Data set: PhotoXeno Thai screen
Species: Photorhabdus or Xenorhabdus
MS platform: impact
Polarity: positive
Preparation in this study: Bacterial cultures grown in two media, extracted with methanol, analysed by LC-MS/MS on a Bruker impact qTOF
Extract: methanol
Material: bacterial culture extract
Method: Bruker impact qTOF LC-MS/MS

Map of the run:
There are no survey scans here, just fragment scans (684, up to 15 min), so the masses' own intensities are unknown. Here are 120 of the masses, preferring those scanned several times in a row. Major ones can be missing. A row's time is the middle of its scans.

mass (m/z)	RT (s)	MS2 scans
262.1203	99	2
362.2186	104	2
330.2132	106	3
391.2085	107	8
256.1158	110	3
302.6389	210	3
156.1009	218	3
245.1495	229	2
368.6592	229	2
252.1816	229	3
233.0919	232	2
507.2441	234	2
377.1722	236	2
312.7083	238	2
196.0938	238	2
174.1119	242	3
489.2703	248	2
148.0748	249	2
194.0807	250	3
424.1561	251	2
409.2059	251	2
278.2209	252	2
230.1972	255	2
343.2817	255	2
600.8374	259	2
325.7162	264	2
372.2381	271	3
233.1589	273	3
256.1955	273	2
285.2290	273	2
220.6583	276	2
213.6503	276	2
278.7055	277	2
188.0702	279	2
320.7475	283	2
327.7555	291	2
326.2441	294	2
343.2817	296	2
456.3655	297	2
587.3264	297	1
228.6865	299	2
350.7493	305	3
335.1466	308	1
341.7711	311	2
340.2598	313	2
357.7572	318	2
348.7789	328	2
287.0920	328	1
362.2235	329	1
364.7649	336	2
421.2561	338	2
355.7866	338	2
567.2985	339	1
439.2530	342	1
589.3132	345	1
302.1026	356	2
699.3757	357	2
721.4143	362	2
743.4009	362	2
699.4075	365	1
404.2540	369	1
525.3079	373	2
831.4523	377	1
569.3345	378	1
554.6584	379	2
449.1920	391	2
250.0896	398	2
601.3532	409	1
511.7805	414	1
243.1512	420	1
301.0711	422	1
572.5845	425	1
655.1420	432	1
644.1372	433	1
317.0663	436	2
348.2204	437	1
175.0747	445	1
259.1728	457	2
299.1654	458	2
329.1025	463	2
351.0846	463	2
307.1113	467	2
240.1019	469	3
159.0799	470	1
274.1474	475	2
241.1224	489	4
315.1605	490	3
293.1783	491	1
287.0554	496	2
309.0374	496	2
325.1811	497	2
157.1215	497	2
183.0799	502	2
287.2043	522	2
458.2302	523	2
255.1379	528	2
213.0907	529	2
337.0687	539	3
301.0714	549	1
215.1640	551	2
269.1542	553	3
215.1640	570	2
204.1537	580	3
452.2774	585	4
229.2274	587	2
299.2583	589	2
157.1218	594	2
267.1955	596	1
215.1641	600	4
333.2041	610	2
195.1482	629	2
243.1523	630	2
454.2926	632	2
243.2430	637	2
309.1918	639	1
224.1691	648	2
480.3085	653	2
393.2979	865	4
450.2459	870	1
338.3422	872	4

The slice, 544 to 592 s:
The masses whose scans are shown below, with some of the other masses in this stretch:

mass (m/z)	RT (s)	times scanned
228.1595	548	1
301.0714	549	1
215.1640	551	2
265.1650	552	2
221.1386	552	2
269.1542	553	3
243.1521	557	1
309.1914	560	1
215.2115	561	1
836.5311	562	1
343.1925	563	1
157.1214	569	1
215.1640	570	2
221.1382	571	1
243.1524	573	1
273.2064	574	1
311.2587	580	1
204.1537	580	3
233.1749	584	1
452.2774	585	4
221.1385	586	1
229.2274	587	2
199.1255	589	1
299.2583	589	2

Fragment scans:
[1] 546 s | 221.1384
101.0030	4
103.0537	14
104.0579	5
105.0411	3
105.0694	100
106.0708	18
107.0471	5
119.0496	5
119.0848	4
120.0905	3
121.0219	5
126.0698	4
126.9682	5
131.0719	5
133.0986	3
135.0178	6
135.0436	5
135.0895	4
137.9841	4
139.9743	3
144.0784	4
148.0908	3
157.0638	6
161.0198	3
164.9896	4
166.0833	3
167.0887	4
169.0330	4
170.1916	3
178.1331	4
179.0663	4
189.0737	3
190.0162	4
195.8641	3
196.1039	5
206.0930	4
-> Candidate ion formulas, none certain: C10H21O5+, score 0.15.

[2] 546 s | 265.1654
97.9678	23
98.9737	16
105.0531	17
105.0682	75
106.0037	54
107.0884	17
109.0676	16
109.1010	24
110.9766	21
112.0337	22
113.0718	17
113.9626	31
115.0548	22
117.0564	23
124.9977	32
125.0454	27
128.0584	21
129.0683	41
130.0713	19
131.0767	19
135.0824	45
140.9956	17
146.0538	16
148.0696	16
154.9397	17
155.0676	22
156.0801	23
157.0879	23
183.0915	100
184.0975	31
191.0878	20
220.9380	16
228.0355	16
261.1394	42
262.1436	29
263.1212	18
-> Low-mass fragments fit 113.0718 C5H9N2O+, 105.0531 C4H9O3+.

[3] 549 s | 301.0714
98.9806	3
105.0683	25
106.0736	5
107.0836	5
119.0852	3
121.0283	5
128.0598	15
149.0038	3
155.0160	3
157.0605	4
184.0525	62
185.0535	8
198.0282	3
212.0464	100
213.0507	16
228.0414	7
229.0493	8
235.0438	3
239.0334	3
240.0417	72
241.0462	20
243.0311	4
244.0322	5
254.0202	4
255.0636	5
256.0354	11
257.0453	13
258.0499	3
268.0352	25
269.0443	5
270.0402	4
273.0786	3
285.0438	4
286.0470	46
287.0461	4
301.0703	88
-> The ion is C16H13O6+.

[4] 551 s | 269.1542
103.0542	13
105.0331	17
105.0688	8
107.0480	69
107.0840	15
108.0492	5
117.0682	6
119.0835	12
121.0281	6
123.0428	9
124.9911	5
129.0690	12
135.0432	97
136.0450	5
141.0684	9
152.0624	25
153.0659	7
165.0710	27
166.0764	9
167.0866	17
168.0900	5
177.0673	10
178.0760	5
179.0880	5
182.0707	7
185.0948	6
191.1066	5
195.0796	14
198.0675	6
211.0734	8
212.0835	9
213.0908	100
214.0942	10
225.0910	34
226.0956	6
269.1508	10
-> Likely calcium adduct ion: CaC15H26Na+.

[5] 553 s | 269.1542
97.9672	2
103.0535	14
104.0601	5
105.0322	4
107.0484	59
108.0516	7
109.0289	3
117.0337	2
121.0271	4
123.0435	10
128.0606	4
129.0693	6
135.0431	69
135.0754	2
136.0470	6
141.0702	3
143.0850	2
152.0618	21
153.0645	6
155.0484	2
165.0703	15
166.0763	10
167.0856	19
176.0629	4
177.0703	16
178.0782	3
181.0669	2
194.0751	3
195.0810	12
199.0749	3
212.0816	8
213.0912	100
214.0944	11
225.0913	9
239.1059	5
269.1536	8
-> Likely calcium adduct ion: CaC15H26Na+.

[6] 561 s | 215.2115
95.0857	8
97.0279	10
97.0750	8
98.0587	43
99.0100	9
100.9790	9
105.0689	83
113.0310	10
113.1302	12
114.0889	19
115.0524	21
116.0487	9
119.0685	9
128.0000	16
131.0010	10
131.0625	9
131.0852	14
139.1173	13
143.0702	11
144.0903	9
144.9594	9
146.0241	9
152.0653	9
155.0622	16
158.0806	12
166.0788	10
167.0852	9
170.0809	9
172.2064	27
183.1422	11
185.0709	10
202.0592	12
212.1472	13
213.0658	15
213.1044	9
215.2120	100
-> Losses from the precursor: HNCO to 172.2064. Low-mass fragments fit 172.2064 C11H26N+, 113.1302 C8H17+. Candidate ion formulas, none certain: C12H27N2O+, score 0.16.

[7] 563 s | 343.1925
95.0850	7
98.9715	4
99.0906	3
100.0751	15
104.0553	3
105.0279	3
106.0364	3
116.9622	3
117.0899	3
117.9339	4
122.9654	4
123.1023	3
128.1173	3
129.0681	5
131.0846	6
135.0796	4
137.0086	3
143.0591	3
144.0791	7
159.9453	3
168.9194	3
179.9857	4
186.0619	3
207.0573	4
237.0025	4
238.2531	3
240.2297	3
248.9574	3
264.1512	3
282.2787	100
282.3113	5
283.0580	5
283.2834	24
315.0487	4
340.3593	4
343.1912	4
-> Ion formula probably C15H27N4O5+. The call may need more than this one scan. Some main peaks are unassigned, so the spectrum may be mixed.

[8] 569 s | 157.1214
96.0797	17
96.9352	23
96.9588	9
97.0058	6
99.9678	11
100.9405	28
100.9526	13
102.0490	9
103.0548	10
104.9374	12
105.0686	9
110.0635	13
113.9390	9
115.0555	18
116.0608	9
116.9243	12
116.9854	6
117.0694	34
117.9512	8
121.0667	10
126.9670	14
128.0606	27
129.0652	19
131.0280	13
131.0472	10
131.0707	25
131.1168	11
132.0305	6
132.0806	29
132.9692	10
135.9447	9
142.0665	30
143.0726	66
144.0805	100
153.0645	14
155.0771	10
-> Ion formula probably C9H17O2+. Some main peaks are unassigned, so the spectrum may be mixed.

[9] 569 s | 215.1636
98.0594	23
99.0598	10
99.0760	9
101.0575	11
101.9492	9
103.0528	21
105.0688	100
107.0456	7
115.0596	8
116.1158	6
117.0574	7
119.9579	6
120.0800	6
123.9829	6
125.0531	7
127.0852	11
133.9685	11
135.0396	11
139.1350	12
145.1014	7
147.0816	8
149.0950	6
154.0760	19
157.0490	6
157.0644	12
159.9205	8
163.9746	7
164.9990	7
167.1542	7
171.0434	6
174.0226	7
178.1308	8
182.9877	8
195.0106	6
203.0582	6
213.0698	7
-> Low-mass fragments fit 167.1542 C10H19N2+.

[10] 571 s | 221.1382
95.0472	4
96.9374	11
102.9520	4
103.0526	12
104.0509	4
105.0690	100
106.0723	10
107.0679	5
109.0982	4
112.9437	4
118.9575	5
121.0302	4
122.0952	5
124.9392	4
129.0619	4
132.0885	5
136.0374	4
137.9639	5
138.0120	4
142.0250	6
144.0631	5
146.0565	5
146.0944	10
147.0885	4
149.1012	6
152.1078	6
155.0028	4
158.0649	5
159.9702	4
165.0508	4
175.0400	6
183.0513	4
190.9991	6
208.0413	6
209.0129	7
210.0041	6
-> Low-mass fragments fit 152.1078 C9H14NO+. Candidate ion formulas, none certain: C10H21O5+, score 0.13.

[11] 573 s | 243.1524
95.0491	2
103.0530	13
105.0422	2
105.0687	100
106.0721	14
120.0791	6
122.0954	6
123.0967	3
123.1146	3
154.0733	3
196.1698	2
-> Candidate ion formulas, none certain: C12H23N2OS+, score 0.10.

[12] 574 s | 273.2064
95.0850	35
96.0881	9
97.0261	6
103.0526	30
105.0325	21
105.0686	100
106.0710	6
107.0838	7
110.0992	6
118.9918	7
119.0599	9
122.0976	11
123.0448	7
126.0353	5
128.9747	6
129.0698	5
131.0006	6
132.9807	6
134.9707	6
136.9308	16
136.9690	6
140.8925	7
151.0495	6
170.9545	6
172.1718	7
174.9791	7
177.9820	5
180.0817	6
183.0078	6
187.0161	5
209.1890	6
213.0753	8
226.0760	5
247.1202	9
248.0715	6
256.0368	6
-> Candidate ion formulas, none certain: C15H29O4+, score 0.36.

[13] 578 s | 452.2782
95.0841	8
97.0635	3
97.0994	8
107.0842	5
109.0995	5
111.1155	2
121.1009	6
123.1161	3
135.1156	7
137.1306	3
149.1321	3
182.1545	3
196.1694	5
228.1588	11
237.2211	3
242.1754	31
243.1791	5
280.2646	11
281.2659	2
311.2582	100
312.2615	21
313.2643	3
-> Losses from the precursor: C2H8NO4P to 311.2582. Probably LPE 16:1, C21H42NO7P, as [M+H]+. A better scan would help confirm this.

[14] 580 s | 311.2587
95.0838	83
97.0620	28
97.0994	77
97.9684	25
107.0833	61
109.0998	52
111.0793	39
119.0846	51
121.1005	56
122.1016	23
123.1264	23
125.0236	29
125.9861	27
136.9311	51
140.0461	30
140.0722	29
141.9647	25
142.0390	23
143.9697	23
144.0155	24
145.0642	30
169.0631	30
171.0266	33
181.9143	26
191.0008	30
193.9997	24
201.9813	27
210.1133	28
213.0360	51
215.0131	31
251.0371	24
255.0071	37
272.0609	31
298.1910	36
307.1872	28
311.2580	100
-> Ion formula probably C19H35O3+. A better scan would help confirm this. Some main peaks are unassigned, so the spectrum may be mixed.

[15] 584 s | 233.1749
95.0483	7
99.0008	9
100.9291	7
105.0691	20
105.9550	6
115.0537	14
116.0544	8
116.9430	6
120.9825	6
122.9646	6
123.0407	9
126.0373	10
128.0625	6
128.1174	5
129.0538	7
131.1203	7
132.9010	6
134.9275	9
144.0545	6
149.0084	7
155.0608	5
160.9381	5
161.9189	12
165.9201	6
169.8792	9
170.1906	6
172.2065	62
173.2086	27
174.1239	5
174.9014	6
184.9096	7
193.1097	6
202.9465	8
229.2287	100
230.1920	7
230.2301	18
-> Low-mass fragments fit 170.1906 C11H24N+.

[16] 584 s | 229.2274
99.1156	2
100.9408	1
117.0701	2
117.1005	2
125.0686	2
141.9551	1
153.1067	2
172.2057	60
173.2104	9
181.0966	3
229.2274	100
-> Low-mass fragments fit 172.2057 C11H26N+. Candidate ion formulas, none certain: C13H29N2O+, score 0.11.

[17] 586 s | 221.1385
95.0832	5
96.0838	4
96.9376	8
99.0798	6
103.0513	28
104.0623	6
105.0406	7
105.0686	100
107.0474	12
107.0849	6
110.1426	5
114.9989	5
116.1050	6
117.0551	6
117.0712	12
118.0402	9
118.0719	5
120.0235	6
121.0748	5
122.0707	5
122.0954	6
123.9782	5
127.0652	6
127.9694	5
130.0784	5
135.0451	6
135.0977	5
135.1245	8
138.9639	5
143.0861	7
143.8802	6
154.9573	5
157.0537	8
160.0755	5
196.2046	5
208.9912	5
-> Candidate ion formulas, none certain: C10H21O5+, score 0.10.

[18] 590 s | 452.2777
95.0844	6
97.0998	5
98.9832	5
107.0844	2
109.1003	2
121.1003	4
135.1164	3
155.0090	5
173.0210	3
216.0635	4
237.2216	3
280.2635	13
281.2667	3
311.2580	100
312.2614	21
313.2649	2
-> Losses from the precursor: C2H8NO4P to 311.2580. A weak lead: LPE 16:1, C21H42NO7P, [M+H]+.

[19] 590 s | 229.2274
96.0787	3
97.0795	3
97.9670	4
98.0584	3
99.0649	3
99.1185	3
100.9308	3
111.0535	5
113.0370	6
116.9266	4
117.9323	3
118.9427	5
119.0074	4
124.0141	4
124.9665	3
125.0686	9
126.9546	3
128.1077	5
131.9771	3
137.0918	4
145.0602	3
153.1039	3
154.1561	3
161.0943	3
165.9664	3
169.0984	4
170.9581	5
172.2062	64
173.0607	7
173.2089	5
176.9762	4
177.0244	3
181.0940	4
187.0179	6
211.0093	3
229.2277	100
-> C13H29N2O+; most likely C13H28N2O as [M+H]+. No structure assigned. A better scan would help confirm this.
Possible structures for C13H28N2O [M+H]+ (probability):
2-amino-N-undecylacetamide, CCCCCCCCCCCNC(=O)CN 0.39
none of these 0.61

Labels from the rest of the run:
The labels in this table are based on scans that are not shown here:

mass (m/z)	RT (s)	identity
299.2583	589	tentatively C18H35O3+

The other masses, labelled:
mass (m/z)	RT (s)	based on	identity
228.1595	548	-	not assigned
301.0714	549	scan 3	C16H13O6+
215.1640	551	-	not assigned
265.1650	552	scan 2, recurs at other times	not assigned (perhaps background, or a peak's tail)
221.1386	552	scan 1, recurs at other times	not assigned (perhaps background, or a peak's tail)
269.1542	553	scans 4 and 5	probably a calcium adduct ion
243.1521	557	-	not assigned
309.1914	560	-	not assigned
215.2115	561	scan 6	not assigned
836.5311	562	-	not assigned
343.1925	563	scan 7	tentatively C15H27N4O5+ (the spectrum may be mixed)
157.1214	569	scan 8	tentatively C9H17O2+ (the spectrum may be mixed)
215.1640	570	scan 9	not assigned
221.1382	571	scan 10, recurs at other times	not assigned (perhaps background, or a peak's tail)
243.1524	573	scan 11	not assigned
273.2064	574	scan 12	not assigned
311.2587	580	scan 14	tentatively C19H35O3+ (the spectrum may be mixed)
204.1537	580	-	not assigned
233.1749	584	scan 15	not assigned
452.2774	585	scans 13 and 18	likely LPE 16:1, C21H42NO7P [M+H]+
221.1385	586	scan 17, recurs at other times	not assigned (perhaps background, or a peak's tail)
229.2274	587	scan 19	probably C13H28N2O [M+H]+
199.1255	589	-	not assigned